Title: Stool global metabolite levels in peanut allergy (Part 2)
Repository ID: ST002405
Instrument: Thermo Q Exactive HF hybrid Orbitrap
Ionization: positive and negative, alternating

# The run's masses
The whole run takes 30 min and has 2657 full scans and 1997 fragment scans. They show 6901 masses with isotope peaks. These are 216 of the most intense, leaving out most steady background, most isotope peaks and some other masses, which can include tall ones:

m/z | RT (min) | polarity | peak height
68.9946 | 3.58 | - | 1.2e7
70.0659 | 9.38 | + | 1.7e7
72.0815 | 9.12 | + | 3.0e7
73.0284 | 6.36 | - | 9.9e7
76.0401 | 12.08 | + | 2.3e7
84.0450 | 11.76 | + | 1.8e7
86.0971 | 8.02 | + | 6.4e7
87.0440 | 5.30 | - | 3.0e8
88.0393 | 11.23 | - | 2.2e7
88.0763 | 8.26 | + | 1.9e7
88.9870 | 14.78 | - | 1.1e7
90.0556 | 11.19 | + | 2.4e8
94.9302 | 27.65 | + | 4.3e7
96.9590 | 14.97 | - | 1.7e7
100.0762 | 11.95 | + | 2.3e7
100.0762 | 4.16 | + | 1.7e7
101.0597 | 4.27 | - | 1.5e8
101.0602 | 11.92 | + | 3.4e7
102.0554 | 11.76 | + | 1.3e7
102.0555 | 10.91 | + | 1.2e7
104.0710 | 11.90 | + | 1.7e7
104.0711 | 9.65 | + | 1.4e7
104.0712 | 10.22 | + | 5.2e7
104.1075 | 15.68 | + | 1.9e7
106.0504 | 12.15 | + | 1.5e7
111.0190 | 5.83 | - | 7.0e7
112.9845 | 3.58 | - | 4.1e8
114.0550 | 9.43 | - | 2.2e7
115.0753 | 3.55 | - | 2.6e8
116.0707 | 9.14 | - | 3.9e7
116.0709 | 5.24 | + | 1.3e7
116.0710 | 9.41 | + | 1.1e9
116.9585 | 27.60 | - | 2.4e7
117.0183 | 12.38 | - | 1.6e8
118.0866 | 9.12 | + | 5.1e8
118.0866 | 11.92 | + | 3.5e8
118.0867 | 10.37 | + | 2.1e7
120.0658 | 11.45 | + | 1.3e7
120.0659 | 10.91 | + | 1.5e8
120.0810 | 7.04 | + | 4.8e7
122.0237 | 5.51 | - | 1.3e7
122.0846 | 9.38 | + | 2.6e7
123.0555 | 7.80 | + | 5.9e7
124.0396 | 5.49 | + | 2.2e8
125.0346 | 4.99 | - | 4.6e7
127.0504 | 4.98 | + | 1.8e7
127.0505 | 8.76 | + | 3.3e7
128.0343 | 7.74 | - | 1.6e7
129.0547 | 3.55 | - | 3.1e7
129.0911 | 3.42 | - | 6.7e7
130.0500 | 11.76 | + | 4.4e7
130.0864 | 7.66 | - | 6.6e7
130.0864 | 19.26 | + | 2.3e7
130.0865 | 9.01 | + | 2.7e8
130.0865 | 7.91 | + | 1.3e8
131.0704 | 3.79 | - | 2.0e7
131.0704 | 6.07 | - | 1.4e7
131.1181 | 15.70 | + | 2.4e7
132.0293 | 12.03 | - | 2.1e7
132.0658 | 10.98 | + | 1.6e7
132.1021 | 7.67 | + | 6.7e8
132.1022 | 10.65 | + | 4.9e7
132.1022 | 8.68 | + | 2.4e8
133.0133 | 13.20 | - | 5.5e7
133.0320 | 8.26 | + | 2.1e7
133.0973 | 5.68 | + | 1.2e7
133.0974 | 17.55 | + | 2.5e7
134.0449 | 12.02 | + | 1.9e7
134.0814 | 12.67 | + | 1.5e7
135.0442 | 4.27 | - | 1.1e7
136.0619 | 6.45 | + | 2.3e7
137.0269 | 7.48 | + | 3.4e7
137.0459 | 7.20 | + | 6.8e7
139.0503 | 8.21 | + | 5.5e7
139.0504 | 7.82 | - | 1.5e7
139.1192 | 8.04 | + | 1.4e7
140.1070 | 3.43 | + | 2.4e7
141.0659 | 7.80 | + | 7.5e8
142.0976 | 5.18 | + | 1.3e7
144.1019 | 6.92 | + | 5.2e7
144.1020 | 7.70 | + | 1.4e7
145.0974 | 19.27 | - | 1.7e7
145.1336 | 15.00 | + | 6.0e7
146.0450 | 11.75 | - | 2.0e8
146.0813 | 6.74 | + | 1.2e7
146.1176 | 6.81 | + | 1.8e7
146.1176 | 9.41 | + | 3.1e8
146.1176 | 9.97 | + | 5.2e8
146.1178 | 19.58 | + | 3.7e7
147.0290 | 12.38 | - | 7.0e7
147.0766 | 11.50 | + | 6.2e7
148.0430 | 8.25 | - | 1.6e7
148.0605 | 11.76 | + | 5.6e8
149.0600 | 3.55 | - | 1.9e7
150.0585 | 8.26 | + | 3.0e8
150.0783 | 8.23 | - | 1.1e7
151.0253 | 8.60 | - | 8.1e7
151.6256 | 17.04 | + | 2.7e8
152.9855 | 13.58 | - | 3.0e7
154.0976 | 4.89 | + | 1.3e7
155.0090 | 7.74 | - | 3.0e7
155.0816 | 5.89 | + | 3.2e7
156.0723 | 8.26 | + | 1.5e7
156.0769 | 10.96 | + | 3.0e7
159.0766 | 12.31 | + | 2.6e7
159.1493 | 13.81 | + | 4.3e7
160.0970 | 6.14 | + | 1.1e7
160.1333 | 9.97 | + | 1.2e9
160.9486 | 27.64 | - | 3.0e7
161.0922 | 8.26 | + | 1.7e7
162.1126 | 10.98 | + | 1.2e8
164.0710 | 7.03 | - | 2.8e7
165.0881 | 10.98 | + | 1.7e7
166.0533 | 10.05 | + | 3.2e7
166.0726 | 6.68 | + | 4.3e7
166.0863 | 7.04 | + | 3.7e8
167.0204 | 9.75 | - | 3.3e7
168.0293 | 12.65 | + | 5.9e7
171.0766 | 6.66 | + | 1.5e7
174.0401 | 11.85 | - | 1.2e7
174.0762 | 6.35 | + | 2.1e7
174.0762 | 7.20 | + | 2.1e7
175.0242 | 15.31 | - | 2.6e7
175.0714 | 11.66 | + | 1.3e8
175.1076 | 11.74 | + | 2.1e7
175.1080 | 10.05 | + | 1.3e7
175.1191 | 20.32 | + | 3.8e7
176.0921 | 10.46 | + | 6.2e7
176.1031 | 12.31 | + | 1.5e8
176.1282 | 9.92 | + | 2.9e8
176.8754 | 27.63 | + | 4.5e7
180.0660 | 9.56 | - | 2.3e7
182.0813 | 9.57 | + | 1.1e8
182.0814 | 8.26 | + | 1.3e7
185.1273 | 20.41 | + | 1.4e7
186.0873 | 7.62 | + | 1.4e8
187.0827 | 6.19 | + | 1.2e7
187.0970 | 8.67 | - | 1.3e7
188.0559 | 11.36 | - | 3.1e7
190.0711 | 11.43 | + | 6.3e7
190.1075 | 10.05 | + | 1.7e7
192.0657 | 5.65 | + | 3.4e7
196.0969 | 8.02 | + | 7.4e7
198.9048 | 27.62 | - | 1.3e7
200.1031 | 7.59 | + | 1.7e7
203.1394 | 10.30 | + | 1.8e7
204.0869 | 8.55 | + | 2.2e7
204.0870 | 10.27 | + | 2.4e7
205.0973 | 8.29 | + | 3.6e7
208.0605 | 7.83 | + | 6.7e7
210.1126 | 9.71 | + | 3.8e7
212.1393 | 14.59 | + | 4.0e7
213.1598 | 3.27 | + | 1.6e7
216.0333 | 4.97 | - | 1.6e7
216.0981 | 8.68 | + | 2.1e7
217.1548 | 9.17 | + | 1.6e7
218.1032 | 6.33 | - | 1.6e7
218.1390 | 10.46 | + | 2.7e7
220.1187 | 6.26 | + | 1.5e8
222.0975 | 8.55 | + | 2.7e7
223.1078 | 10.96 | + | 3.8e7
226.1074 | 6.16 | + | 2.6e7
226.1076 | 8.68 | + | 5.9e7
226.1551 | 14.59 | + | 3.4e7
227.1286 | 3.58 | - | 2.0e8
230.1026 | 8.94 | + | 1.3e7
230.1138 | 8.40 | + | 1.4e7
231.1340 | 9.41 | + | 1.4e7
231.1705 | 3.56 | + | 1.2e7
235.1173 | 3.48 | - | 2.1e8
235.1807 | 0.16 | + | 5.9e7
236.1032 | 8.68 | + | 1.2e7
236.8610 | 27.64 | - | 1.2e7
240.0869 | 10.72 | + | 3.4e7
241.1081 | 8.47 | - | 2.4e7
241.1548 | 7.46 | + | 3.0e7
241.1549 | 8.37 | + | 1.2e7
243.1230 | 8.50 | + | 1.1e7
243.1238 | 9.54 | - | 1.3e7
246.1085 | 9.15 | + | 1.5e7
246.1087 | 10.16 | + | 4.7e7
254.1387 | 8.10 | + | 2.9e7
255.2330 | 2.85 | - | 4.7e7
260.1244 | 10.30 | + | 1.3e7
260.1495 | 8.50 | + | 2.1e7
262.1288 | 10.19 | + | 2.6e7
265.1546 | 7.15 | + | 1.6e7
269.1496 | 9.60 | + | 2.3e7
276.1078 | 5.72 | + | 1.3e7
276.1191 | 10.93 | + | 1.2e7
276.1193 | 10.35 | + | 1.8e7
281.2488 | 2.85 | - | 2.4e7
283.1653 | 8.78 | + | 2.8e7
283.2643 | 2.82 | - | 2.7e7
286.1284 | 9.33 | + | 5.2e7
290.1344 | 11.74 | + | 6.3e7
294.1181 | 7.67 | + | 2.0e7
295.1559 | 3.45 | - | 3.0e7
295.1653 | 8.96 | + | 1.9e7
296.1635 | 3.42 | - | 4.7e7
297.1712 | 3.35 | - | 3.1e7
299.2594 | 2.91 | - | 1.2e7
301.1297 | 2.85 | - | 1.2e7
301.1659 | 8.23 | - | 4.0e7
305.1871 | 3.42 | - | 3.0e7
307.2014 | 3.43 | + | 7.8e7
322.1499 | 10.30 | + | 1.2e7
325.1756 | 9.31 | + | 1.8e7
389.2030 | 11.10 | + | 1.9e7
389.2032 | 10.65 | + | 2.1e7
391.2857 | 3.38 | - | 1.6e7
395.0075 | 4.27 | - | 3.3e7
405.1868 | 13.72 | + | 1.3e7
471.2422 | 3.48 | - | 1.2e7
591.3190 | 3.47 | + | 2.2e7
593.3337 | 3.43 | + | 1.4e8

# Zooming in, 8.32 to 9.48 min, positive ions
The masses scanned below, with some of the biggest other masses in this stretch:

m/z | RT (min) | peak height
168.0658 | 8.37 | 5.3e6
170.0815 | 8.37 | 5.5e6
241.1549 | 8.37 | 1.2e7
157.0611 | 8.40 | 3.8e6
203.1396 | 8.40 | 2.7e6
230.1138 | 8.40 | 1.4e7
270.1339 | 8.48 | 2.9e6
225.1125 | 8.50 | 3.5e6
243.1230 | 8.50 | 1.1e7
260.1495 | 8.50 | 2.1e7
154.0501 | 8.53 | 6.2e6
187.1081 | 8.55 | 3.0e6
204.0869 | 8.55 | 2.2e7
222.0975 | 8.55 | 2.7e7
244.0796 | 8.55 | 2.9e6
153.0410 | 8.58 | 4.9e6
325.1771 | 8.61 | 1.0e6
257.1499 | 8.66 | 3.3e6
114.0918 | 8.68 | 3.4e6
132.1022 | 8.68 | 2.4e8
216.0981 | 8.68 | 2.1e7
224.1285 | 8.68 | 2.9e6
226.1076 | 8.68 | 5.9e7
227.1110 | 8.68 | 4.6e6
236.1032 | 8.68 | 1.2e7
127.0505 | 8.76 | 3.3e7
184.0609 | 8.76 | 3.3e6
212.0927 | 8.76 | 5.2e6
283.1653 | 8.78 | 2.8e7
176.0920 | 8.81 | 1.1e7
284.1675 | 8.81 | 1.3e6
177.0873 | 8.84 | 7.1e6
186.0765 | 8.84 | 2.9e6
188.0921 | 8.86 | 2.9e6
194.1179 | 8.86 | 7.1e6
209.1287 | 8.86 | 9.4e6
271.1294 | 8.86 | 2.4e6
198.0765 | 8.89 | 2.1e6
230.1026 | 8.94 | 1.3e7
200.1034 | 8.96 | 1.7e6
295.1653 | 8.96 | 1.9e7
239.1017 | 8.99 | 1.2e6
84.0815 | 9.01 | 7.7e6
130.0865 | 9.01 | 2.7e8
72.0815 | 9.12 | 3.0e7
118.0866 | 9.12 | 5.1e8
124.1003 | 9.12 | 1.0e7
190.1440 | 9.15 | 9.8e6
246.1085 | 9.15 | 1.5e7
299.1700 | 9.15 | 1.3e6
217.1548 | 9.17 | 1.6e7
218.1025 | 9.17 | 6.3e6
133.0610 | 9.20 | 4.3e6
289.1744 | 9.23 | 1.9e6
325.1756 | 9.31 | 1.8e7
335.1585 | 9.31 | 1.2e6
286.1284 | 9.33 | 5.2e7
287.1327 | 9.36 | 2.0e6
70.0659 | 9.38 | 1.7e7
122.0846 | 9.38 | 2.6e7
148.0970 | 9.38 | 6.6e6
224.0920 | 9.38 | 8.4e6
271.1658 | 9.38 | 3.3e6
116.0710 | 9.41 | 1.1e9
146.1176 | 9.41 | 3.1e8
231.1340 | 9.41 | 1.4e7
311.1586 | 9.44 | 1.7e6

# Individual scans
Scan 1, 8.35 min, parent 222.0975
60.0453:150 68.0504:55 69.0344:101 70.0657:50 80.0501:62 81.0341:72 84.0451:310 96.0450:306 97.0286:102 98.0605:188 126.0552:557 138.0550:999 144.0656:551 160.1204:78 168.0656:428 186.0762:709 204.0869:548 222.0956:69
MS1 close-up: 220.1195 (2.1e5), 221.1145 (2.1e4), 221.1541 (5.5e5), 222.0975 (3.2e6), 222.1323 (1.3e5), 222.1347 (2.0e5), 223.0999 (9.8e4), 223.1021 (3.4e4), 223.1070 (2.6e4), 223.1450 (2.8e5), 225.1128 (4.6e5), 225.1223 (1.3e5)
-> Level 2: N-acetylglucosamine | C8H15NO6 | [M+H]+ | CC(=O)NC1C(O)OC(CO)C(O)C1O Ambiguous: N-Acetyl-D-Mannosamine (CC(=O)NC(C=O)C(O)C(O)C(O)CO) fits too. Class: Organic oxygen compounds > Organooxygen compounds.
Assigned peaks:
m/z 60.0453 C2H6NO+ loss of C6H10O5
m/z 68.0504 C4H6N+ loss of C4H10O6
m/z 69.0344 C4H5O+ loss of C4H11NO5
m/z 70.0657 C4H8N+ loss of C4H8O6
m/z 80.0501 C5H6N+
m/z 81.0341 C5H5O+
m/z 84.0451 C4H6NO+ loss of C4H10O5
m/z 96.0450 C5H6NO+
m/z 97.0286 C5H5O2+
m/z 98.0605 C5H8NO+ loss of C3H8O5
m/z 126.0552 C6H8NO2+
m/z 138.0550 C7H8NO2+
m/z 144.0656 C6H10NO3+ loss of C2H6O3
m/z 168.0656 C8H10NO3+ loss of 3 H2O
m/z 186.0762 C8H12NO4+ loss of 2 H2O
m/z 204.0869 C8H14NO5+ loss of H2O
m/z 222.0956 C8H16NO6+ precursor

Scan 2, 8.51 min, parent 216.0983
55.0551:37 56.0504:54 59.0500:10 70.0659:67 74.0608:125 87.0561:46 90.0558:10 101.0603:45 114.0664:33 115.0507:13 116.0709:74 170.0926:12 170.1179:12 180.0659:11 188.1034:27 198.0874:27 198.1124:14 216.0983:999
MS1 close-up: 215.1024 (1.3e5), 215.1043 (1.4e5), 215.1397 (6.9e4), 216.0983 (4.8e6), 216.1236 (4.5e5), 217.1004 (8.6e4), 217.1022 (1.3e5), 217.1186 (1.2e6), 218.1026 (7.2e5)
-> Best ion formula, uncertain: C8H14N3O4+.
Assigned peaks:
m/z 55.0551 C4H7+ loss of C4H7N3O4
m/z 56.0504 C3H6N+ loss of C5H8N2O4
m/z 59.0500 C3H7O+ loss of C5H7N3O3
m/z 70.0659 C4H8N+ loss of C4H6N2O4
m/z 74.0608 C3H8NO+ loss of C5H6N2O3
m/z 87.0561 C3H7N2O+ loss of C5H7NO3
m/z 90.0558 C3H8NO2+ loss of C5H6N2O2
m/z 101.0603 C5H9O2+ loss of C3H5N3O2
m/z 114.0664 C4H8N3O+ loss of C4H6O3
m/z 115.0507 C4H7N2O2+ loss of C4H7NO2
m/z 116.0709 C5H10NO2+ loss of C3H4N2O2
m/z 170.0926 C7H12N3O2+ loss of CH2O2
m/z 188.1034 C7H14N3O3+ loss of CO
m/z 198.0874 C8H12N3O3+ loss of H2O
m/z 216.0983 C8H14N3O4+ precursor

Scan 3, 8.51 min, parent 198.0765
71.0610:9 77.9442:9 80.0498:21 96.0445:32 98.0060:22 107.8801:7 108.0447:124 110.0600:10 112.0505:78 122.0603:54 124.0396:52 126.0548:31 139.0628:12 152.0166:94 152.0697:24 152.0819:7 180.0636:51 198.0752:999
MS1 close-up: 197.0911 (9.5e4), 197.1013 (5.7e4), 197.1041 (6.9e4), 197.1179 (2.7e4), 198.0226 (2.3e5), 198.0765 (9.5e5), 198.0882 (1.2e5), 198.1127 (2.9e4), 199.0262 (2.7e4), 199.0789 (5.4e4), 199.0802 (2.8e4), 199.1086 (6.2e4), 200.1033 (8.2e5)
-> The ion is C9H12NO4+.
Assigned peaks:
m/z 80.0498 C5H6N+ loss of C4H6O4
m/z 96.0445 C5H6NO+ loss of C4H6O3
m/z 108.0447 C6H6NO+ loss of C3H6O3
m/z 110.0600 C6H8NO+ loss of C3H4O3
m/z 122.0603 C7H8NO+ loss of C2H4O3
m/z 124.0396 C6H6NO2+ loss of C3H6O2
m/z 126.0548 C6H8NO2+ loss of C3H4O2
m/z 198.0752 C9H12NO4+ precursor

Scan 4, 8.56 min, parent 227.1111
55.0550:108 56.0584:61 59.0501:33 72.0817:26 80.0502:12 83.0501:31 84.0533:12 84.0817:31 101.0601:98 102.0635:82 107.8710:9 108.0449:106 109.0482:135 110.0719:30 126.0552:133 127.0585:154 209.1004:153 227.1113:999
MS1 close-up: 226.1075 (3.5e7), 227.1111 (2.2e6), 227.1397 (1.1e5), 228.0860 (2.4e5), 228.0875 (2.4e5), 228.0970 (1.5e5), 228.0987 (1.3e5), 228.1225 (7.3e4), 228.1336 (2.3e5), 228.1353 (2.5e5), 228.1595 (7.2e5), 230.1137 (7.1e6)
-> Ion C11H16NO4+, likely [M+H]+ of C11H15NO4; structure open. What was isolated is the M+1 isotope of that ion.

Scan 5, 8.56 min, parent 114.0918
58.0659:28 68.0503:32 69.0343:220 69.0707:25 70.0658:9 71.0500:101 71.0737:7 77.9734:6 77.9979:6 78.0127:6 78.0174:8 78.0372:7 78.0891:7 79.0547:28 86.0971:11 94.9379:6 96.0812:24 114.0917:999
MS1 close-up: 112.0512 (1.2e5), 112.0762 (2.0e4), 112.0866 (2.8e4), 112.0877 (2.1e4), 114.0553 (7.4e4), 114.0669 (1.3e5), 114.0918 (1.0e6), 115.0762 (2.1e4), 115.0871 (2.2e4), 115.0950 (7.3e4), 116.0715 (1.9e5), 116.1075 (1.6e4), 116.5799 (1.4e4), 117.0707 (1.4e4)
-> The ion is C6H12NO+.
Assigned peaks:
m/z 58.0659 C3H8N+ loss of C3H4O
m/z 68.0503 C4H6N+ loss of C2H6O
m/z 69.0343 C4H5O+ loss of C2H7N
m/z 69.0707 C5H9+ loss of CH3NO
m/z 71.0500 C4H7O+ loss of C2H5N
m/z 79.0547 C6H7+ loss of H2O + NH3
m/z 86.0971 C5H12N+ loss of CO
m/z 96.0812 C6H10N+ loss of H2O
m/z 114.0917 C6H12NO+ precursor

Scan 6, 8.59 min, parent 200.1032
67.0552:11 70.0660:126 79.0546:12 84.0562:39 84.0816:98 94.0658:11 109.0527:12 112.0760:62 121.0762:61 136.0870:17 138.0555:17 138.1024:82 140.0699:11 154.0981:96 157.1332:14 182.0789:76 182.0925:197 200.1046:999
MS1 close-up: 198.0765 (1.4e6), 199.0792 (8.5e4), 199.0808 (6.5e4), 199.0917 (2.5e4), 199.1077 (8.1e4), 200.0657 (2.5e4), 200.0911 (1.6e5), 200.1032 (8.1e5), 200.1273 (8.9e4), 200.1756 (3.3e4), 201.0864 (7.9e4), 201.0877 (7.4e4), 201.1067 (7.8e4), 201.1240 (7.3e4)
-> The ion is C8H14N3O3+. Likely class: Carboxylic acids and derivatives.
Assigned peaks:
m/z 67.0552 C5H7+ loss of C3H7N3O3
m/z 70.0660 C4H8N+ loss of C4H6N2O3
m/z 79.0546 C6H7+ loss of C2H7N3O3
m/z 84.0562 C3H6N3+ loss of C5H8O3
m/z 84.0816 C5H10N+ loss of C3H4N2O3
m/z 94.0658 C6H8N+ loss of C2H6N2O3
m/z 112.0760 C6H10NO+ loss of C2H4N2O2
m/z 121.0762 C7H9N2+ loss of CH5NO3
m/z 136.0870 C7H10N3+ loss of CH2O2 + H2O
m/z 138.0555 C7H8NO2+ loss of CH6N2O
m/z 138.1024 C7H12N3+ loss of CH2O3
m/z 140.0699 C7H10NO2+ loss of CH4N2O
m/z 154.0981 C7H12N3O+ loss of CH2O2
m/z 182.0925 C8H12N3O2+ loss of H2O
m/z 200.1046 C8H14N3O3+ precursor

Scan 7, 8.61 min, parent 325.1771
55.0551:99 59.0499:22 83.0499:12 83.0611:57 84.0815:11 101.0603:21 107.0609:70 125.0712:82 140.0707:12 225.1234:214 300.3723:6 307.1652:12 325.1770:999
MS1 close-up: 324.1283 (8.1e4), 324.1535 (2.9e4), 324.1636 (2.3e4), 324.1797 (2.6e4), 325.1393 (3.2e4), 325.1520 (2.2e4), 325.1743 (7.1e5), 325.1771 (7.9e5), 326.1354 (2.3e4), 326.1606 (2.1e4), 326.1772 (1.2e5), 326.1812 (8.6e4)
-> Formula candidates: C16H25N2O5+, score 0.76. If right, neutral C16H24N2O5, [M+H]+. If C16H25N2O5+: assigned ions: 307.1652 C16H23N2O4+, 225.1234 C11H17N2O3+, 140.0707 C7H10NO2+, 125.0712 C6H9N2O+, 107.0609 C6H7N2+, 101.0603 C5H9O2+, 84.0815 C5H10N+, 83.0611 C4H7N2+, 83.0499 C5H7O+, 59.0499 C3H7O+, 55.0551 C4H7+. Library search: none. The spectrum may be mixed.

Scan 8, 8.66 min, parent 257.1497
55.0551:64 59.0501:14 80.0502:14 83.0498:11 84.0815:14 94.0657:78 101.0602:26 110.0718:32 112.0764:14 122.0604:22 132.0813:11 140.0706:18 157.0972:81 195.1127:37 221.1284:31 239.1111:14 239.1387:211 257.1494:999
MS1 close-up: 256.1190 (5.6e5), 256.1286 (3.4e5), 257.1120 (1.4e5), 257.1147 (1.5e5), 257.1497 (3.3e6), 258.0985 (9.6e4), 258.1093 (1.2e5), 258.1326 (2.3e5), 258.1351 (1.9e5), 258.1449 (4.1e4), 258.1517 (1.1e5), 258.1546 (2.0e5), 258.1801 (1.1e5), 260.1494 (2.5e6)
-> Ion C12H21N2O4+, likely [M+H]+ of C12H20N2O4; structure open.
Assigned peaks:
m/z 55.0551 C4H7+
m/z 59.0501 C3H7O+ loss of C9H14N2O3
m/z 80.0502 C5H6N+ loss of C7H15NO4
m/z 83.0498 C5H7O+ loss of C7H14N2O3
m/z 84.0815 C5H10N+ loss of C7H11NO4
m/z 94.0657 C6H8N+ loss of C6H13NO4
m/z 101.0602 C5H9O2+ loss of C7H12N2O2
m/z 112.0764 C6H10NO+ loss of C6H11NO3
m/z 122.0604 C7H8NO+ loss of C5H13NO3
m/z 132.0813 C9H10N+
m/z 140.0706 C7H10NO2+ loss of C5H11NO2
m/z 157.0972 C7H13N2O2+ loss of C5H8O2
m/z 195.1127 C10H15N2O2+ loss of C2H6O2
m/z 221.1284 C12H17N2O2+ loss of 2 H2O
m/z 239.1387 C12H19N2O3+ loss of H2O
m/z 257.1494 C12H21N2O4+ precursor
Ranked candidates for C12H20N2O4 [M+H]+:
O=C(O)CCCCN=CC=NCCCCC(=O)O (in silico): 0.17
something else: 0.83

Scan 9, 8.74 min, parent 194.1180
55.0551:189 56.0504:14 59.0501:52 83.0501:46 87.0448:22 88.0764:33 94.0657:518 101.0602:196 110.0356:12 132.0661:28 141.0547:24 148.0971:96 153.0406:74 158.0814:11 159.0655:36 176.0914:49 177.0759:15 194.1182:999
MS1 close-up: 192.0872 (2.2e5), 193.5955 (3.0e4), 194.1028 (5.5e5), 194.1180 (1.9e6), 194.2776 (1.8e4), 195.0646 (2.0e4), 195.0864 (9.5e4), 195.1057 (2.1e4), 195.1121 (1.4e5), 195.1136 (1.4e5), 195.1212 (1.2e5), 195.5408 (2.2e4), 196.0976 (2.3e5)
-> Best ion formula, uncertain: C11H16NO2+.
Assigned peaks:
m/z 55.0551 C4H7+ loss of C7H9NO2
m/z 59.0501 C3H7O+ loss of C8H9NO
m/z 83.0501 C5H7O+ loss of C6H9NO
m/z 87.0448 C4H7O2+ loss of C7H9N
m/z 88.0764 C4H10NO+ loss of C7H6O
m/z 94.0657 C6H8N+ loss of C5H8O2
m/z 101.0602 C5H9O2+ loss of C6H7N
m/z 194.1182 C11H16NO2+ precursor

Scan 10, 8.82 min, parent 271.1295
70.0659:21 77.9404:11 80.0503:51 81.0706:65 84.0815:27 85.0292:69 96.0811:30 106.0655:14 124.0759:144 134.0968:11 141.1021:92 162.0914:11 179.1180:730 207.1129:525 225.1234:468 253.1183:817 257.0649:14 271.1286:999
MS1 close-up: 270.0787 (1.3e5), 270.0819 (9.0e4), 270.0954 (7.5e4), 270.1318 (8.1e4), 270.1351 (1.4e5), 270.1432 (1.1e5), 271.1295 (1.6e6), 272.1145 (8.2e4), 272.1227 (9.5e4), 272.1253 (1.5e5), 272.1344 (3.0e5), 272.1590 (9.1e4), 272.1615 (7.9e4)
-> Ion C12H19N2O5+, likely [M+H]+ of C12H18N2O5; structure open. Likely class: Carboxylic acids and derivatives.
Assigned peaks:
m/z 80.0503 C5H6N+ loss of C7H13NO5
m/z 81.0706 C6H9+ loss of C6H10N2O5
m/z 85.0292 C4H5O2+ loss of C8H14N2O3
m/z 124.0759 C7H10NO+ loss of C5H9NO4
m/z 141.1021 C7H13N2O+ loss of C5H6O4
m/z 179.1180 C10H15N2O+ loss of C2H4O4
m/z 207.1129 C11H15N2O2+ loss of CH2O2 + H2O
m/z 225.1234 C11H17N2O3+ loss of CH2O2
m/z 253.1183 C12H17N2O4+ loss of H2O
m/z 271.1286 C12H19N2O5+ precursor

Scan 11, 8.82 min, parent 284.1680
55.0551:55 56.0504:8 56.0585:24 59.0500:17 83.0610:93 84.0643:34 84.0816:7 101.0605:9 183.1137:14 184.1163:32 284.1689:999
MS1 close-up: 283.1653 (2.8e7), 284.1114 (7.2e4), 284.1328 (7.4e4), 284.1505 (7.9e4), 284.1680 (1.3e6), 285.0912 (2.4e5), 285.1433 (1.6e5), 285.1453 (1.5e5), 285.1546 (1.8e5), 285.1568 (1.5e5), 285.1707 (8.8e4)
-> Fragments with one fitting formula: 101.0605 C5H9O2+, 84.0816 C5H10N+, 83.0610 C4H7N2+, 59.0500 C3H7O+, 56.0504 C3H6N+, 55.0551 C4H7+. No confident formula. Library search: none.

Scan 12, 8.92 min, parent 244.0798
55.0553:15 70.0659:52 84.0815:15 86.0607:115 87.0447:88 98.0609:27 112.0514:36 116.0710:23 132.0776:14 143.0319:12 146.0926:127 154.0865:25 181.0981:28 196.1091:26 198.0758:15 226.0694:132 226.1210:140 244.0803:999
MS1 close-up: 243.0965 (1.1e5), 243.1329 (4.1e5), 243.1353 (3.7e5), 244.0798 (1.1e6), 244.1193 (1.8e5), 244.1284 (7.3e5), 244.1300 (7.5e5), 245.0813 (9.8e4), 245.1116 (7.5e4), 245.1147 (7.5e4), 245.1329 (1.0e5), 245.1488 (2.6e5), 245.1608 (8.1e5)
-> This mass peaks at the same time as that of scan 1, and together they fit one molecule, C8H15NO6, as [M+H]+ there and [M+Na]+ here. The ion is then C8H15NNaO6+.
Assigned peaks:
m/z 55.0553 C4H7+ loss of C4H8NNaO6
m/z 70.0659 C4H8N+ loss of C4H7NaO6
m/z 84.0815 C5H10N+ loss of C3H5NaO6
m/z 86.0607 C4H8NO+ loss of C4H7NaO5
m/z 87.0447 C4H7O2+ loss of C4H8NNaO4
m/z 98.0609 C5H8NO+ loss of C3H7NaO5
m/z 116.0710 C5H10NO2+ loss of C3H5NaO4
m/z 132.0776 C7H11NNa+ loss of CH4O6
m/z 143.0319 C4H8NaO4+ loss of C4H7NO2
m/z 226.0694 C8H13NNaO5+ loss of H2O
m/z 244.0803 C8H15NNaO6+ precursor
Ranked candidates for C8H15NO6 [M+Na]+:
N-Acetyl-D-Mannosamine, CC(=O)NC(C=O)C(O)C(O)C(O)CO: 0.17
N-acetylglucosamine, CC(=O)NC1C(O)OC(CO)C(O)C1O: 0.09
something else: 0.74

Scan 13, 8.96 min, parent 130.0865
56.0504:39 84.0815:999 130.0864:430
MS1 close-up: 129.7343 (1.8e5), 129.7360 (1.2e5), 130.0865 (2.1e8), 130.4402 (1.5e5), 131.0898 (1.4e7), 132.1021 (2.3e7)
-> The ion is C6H12NO2+. Likely class: Carboxylic acids and derivatives. May be an in-source fragment.
Assigned peaks:
m/z 84.0815 C5H10N+ loss of CH2O2
m/z 130.0864 C6H12NO2+ precursor

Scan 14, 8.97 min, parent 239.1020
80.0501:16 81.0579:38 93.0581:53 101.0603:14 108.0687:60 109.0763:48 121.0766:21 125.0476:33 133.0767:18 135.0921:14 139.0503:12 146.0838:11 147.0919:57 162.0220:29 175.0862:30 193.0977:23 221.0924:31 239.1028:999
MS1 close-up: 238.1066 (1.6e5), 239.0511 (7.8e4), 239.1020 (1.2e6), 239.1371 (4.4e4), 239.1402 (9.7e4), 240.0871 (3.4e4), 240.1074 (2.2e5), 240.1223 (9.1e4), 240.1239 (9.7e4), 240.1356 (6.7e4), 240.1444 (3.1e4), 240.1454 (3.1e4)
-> Ion C11H15N2O4+, likely [M+H]+ of C11H14N2O4; structure open. Likely class: Carboxylic acids and derivatives.
Assigned peaks:
m/z 80.0501 C5H6N+ loss of C6H9NO4
m/z 93.0581 C6H7N+•
m/z 101.0603 C5H9O2+ loss of C6H6N2O2
m/z 108.0687 C6H8N2+•
m/z 109.0763 C6H9N2+ loss of C5H6O4
m/z 121.0766 C7H9N2+ loss of C4H6O4
m/z 125.0476 C6H7NO2+•
m/z 133.0767 C8H9N2+ loss of C3H6O4
m/z 135.0921 C8H11N2+ loss of C3H4O4
m/z 139.0503 C6H7N2O2+ loss of C5H8O2
m/z 146.0838 C9H10N2+•
m/z 147.0919 C9H11N2+ loss of C2H4O4
m/z 175.0862 C10H11N2O+ loss of CH2O2 + H2O
m/z 193.0977 C10H13N2O2+ loss of CH2O2
m/z 221.0924 C11H13N2O3+ loss of H2O
m/z 239.1028 C11H15N2O4+ precursor

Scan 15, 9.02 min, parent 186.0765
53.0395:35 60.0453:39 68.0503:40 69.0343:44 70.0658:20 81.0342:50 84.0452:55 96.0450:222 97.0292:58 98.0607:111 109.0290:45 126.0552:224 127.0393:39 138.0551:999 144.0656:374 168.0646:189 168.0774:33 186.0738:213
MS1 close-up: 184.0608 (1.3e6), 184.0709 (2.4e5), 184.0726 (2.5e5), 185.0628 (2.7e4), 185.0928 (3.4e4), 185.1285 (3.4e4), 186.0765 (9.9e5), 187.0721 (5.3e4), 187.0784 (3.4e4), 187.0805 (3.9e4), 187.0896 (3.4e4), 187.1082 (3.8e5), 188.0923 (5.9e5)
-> The ion is C8H12NO4+. Likely class: Organooxygen compounds.
Assigned peaks:
m/z 69.0343 C4H5O+ loss of C4H7NO3
m/z 81.0342 C5H5O+ loss of C3H7NO3
m/z 84.0452 C4H6NO+ loss of C4H6O3
m/z 96.0450 C5H6NO+ loss of C3H6O3
m/z 97.0292 C5H5O2+ loss of C3H7NO2
m/z 98.0607 C5H8NO+ loss of C3H4O3
m/z 109.0290 C6H5O2+ loss of C2H7NO2
m/z 126.0552 C6H8NO2+ loss of C2H4O2
m/z 138.0551 C7H8NO2+ loss of CH4O2
m/z 144.0656 C6H10NO3+ loss of C2H2O

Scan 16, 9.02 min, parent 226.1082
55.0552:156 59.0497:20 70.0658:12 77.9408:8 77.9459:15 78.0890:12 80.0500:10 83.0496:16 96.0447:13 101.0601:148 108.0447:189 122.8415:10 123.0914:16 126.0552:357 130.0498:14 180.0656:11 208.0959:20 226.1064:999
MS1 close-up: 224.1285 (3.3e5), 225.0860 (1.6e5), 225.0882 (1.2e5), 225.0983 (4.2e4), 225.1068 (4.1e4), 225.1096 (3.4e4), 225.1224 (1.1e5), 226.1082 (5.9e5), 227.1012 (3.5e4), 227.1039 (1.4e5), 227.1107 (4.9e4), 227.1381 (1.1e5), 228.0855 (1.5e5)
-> Ion C11H16NO4+, likely [M+H]+ of C11H15NO4; structure open.
Assigned peaks:
m/z 55.0552 C4H7+ loss of C7H9NO4
m/z 59.0497 C3H7O+ loss of C8H9NO3
m/z 83.0496 C5H7O+ loss of C6H9NO3
m/z 101.0601 C5H9O2+ loss of C6H7NO2
m/z 108.0447 C6H6NO+ loss of C5H10O3
m/z 126.0552 C6H8NO2+ loss of C5H8O2
m/z 226.1064 C11H16NO4+ precursor
Ranked candidates for C11H15NO4 [M+H]+:
5-(3-hydroxy-2-methyl-4-oxo-1-pyridinyl)pentanoic acid, Cc1c(O)c(=O)ccn1CCCCC(=O)O: 0.24
something else: 0.76

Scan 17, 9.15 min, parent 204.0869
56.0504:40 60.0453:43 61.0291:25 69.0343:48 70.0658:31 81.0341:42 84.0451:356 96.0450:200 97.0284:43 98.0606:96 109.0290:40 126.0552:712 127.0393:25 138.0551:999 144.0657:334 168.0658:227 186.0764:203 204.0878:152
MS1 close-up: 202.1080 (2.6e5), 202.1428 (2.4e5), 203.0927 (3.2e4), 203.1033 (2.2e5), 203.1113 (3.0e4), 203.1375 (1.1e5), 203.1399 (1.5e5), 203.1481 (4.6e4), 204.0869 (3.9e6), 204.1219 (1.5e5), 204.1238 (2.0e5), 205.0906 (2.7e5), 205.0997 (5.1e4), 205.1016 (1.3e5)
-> This mass peaks at the same time as that of scan 1, and the two masses fit one molecule, C8H15NO6, as [M+H]+ there and [M+H-H2O]+ here. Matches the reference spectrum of N-acetylglucosamine. Formula C8H15NO6, ion [M+H-H2O]+, structure OC1C(O)C(CO)OC(O)C1NC(C)=O. Could also be N-Acetyl-D-Mannosamine (CC(=O)NC(C=O)C(O)C(O)C(O)CO). Class: Organic oxygen compounds > Organooxygen compounds.
Assigned peaks:
m/z 56.0504 C3H6N+ loss of C5H8O5
m/z 60.0453 C2H6NO+ loss of C6H8O4
m/z 61.0291 C2H5O2+ loss of C6H9NO3
m/z 69.0343 C4H5O+ loss of C4H9NO4
m/z 70.0658 C4H8N+ loss of C4H6O5
m/z 81.0341 C5H5O+ loss of C3H9NO4
m/z 84.0451 C4H6NO+ loss of C4H8O4
m/z 96.0450 C5H6NO+ loss of C3H8O4
m/z 97.0284 C5H5O2+ loss of C3H9NO3
m/z 98.0606 C5H8NO+ loss of C3H6O4
m/z 109.0290 C6H5O2+
m/z 126.0552 C6H8NO2+ loss of C2H6O3
m/z 127.0393 C6H7O3+ loss of C2H7NO2
m/z 138.0551 C7H8NO2+
m/z 144.0657 C6H10NO3+ loss of C2H4O2
m/z 168.0658 C8H10NO3+ loss of 2 H2O
m/z 186.0764 C8H12NO4+ loss of H2O
m/z 204.0878 C8H14NO5+ precursor

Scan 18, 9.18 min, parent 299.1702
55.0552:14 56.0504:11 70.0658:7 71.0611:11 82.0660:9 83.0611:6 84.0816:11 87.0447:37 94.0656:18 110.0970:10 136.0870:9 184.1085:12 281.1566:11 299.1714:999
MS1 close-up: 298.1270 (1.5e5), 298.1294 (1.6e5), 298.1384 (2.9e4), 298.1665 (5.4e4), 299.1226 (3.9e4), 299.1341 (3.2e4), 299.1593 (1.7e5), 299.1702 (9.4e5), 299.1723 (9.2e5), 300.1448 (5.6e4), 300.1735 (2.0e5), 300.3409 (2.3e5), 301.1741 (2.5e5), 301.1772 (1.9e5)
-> Fragments with one fitting formula: 136.0870 C7H10N3+, 110.0970 C7H12N+, 94.0656 C6H8N+, 87.0447 C4H7O2+, 84.0816 C5H10N+, 83.0611 C4H7N2+, 82.0660 C5H8N+, 71.0611 C3H7N2+, 70.0658 C4H8N+. Commonly read as 84.0816 (lysine or pipecolate immonium), 70.0658 (proline immonium), though other structures fit. No confident formula. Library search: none. The spectrum may be mixed.

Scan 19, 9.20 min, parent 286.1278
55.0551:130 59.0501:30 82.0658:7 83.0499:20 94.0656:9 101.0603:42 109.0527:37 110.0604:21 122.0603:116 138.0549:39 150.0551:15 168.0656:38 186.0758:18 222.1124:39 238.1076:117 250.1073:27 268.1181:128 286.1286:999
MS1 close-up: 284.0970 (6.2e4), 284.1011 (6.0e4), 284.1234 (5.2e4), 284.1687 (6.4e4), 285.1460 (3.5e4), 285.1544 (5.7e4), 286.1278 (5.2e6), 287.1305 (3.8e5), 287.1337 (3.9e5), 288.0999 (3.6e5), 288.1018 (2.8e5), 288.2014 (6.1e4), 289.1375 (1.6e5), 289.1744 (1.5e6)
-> Precursor loses H2O to 268.1181, 2 H2O to 250.1073, CH2O2 + H2O to 222.1124. Fragments with one fitting formula: 122.0603 C7H8NO+, 110.0604 C6H8NO+, 101.0603 C5H9O2+, 94.0656 C6H8N+, 83.0499 C5H7O+, 82.0658 C5H8N+. No confident formula. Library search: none.

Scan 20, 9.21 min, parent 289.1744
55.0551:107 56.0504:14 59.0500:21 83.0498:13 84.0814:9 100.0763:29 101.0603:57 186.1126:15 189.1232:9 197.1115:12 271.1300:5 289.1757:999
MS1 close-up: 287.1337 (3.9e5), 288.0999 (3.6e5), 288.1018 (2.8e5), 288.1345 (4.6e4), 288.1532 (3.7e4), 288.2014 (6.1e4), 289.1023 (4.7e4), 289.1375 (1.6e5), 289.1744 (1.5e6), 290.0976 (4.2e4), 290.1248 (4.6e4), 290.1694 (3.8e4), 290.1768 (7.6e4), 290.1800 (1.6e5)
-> Fragments with one fitting formula: 101.0603 C5H9O2+, 84.0814 C5H10N+, 83.0498 C5H7O+, 59.0500 C3H7O+, 56.0504 C3H6N+, 55.0551 C4H7+. No confident formula. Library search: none.

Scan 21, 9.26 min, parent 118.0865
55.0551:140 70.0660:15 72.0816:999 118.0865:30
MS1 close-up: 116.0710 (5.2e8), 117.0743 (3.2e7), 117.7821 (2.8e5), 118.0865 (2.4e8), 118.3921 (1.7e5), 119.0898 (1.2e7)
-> The ion is C5H12NO2+. Likely class: Carboxylic acids and derivatives.
Assigned peaks:
m/z 55.0551 C4H7+ loss of CH5NO2
m/z 72.0816 C4H10N+ loss of CH2O2
m/z 118.0865 C5H12NO2+ precursor

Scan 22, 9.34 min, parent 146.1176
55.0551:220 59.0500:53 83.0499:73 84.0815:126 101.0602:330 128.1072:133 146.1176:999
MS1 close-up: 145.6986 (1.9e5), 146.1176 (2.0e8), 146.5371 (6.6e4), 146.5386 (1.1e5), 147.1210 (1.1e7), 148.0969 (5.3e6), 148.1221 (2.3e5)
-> The ion is C7H16NO2+.
Assigned peaks:
m/z 55.0551 C4H7+ loss of C3H9NO2
m/z 59.0500 C3H7O+ loss of C4H9NO
m/z 83.0499 C5H7O+
m/z 84.0815 C5H10N+ loss of C2H6O2
m/z 101.0602 C5H9O2+ loss of C2H7N
m/z 128.1072 C7H14NO+ loss of H2O
m/z 146.1176 C7H16NO2+ precursor

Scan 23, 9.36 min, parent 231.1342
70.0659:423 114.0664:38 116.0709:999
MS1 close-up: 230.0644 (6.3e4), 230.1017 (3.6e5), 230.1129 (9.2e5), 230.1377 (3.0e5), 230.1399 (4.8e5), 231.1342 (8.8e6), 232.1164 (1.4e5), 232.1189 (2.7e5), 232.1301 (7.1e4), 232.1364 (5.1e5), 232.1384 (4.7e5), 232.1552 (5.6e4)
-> The ion is C10H19N2O4+. Likely class: Carboxylic acids and derivatives.
Assigned peaks:
m/z 70.0659 C4H8N+ loss of C6H11NO4
m/z 116.0709 C5H10NO2+ loss of C5H9NO2

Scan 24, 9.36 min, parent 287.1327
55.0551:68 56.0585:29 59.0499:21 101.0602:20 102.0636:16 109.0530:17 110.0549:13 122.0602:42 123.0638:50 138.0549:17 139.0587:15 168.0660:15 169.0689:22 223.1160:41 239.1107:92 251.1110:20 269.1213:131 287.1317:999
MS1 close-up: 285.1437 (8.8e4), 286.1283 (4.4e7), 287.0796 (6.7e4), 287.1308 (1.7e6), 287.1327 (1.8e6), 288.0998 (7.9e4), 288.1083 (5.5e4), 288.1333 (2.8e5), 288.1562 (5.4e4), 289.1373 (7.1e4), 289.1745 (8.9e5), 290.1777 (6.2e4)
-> The ion is C13H20NO6+. What was isolated is the M+1 isotope of that ion. The spectrum may be mixed.

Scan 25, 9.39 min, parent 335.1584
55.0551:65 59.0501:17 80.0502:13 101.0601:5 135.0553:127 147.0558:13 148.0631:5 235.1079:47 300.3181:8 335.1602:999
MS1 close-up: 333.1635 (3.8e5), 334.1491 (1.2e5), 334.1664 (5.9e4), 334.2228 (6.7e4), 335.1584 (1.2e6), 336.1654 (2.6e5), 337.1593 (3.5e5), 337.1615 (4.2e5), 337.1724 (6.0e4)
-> Fragments with one fitting formula: 80.0502 C5H6N+, 55.0551 C4H7+. Formula candidates: C15H24N2NaO5+, score 0.34. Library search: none.

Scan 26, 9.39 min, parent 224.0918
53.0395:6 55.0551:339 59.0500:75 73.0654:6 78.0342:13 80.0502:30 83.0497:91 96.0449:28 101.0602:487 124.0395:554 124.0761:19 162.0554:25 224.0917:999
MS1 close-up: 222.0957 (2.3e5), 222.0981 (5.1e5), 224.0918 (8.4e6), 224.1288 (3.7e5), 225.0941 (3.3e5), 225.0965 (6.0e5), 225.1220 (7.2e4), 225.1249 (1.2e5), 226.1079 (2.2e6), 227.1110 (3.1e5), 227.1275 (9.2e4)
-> The ion is C11H14NO4+. Likely class: Pyridines and derivatives.
Assigned peaks:
m/z 55.0551 C4H7+ loss of C7H7NO4
m/z 59.0500 C3H7O+ loss of C8H7NO3
m/z 80.0502 C5H6N+ loss of C6H8O4
m/z 83.0497 C5H7O+ loss of C6H7NO3
m/z 96.0449 C5H6NO+ loss of C6H8O3
m/z 101.0602 C5H9O2+ loss of C6H5NO2
m/z 124.0395 C6H6NO2+ loss of C5H8O2
m/z 162.0554 C9H8NO2+ loss of C2H6O2
m/z 224.0917 C11H14NO4+ precursor

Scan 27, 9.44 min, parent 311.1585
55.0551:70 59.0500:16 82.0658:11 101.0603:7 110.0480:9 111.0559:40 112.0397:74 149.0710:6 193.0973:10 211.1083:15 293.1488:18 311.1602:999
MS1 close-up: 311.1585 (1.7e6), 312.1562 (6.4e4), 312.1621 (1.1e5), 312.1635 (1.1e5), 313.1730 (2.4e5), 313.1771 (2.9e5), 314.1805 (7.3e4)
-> Ion C15H23N2O5+, likely [M+H]+ of C15H22N2O5; structure open.
Assigned peaks:
m/z 55.0551 C4H7+
m/z 59.0500 C3H7O+
m/z 82.0658 C5H8N+
m/z 101.0603 C5H9O2+
m/z 110.0480 C5H6N2O+•
m/z 111.0559 C5H7N2O+
m/z 112.0397 C5H6NO2+ loss of C10H17NO3
m/z 149.0710 C8H9N2O+ loss of C7H14O4
m/z 193.0973 C10H13N2O2+ loss of C5H10O3
m/z 211.1083 C10H15N2O3+ loss of C5H8O2
m/z 293.1488 C15H21N2O4+ loss of H2O
m/z 311.1602 C15H23N2O5+ precursor
Ranked candidates for C15H22N2O5 [M+H]+:
5-[[3-(4-carboxybutoxy)-2-pyridinyl]amino]pentanoic acid, O=C(O)CCCCNc1ncccc1OCCCCC(=O)O: 0.33
O=C(O)CCCCN(CCCCC(=O)O)c1ncccc1O (in silico): 0.04
something else: 0.63

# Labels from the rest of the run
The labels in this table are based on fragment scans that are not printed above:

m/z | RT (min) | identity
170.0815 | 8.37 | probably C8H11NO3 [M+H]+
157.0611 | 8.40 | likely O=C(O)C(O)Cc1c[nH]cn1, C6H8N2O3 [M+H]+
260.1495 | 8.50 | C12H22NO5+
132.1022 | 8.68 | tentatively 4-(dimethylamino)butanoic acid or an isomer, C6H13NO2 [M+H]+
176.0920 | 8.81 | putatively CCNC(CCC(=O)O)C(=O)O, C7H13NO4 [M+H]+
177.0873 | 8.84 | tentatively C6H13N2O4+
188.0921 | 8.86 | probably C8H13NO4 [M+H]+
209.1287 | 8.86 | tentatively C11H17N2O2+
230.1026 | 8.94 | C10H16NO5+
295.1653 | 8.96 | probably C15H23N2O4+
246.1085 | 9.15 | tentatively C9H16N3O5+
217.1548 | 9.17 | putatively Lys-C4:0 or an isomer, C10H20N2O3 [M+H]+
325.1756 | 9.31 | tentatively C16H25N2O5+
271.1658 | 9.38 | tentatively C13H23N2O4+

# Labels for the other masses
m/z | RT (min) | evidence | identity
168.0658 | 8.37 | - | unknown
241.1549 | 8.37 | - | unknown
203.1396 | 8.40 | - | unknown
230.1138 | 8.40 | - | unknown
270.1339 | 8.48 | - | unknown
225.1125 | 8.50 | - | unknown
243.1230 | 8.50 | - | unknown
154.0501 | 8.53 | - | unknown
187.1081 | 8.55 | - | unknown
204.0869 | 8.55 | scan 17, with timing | probably [M+H-H2O]+ of the molecule that gives 222.0975 (putatively N-acetylglucosamine or an isomer)
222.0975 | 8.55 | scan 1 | putatively N-acetylglucosamine or an isomer, C8H15NO6 [M+H]+
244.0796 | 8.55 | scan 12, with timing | probably [M+Na]+ of the molecule that gives 222.0975 (putatively N-acetylglucosamine or an isomer)
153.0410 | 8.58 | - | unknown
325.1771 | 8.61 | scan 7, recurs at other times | unknown (perhaps background, or a peak's tail)
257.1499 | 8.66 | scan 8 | probably C12H20N2O4 [M+H]+
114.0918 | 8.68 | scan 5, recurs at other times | C6H12NO+ (perhaps background, or a peak's tail)
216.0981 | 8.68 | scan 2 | tentatively C8H14N3O4+
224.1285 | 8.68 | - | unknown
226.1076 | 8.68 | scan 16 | probably C11H15NO4 [M+H]+
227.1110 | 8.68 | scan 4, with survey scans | probably an isotope peak of 226.1076
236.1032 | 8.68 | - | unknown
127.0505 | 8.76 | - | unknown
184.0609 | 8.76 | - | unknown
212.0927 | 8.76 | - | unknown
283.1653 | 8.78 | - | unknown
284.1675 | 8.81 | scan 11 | unknown
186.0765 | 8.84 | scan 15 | C8H12NO4+
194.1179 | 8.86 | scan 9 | tentatively C11H16NO2+
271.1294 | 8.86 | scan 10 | probably C12H18N2O5 [M+H]+
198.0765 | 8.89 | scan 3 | C9H12NO4+
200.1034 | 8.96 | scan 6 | C8H14N3O3+
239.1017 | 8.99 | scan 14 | probably C11H14N2O4 [M+H]+
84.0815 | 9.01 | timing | probably an in-source fragment of the molecule that gives 130.0865 (C6H12NO2+)
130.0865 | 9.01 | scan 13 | C6H12NO2+
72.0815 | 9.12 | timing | probably an in-source fragment of the molecule that gives 118.0866 (C5H12NO2+)
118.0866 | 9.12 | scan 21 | C5H12NO2+
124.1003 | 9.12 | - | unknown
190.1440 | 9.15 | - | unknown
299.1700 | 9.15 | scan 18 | unknown
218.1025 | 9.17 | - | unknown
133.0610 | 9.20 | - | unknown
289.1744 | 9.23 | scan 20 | unknown
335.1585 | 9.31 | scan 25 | unknown
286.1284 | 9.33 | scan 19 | unknown
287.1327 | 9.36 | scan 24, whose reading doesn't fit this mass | unknown
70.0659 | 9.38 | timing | probably an in-source fragment of the molecule that gives 231.1340 (C10H19N2O4+)
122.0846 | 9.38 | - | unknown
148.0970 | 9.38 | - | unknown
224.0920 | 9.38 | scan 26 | C11H14NO4+
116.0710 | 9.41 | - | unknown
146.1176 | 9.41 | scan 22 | C7H16NO2+
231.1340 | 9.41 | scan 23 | C10H19N2O4+
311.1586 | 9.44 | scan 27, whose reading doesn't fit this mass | unknown

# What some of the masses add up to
- At 8.55 min, 3 masses probably come from one molecule, putatively N-acetylglucosamine or an isomer (C8H15NO6): 222.0975 [M+H]+, 244.0796 [M+Na]+ and 204.0869 [M+H-H2O]+.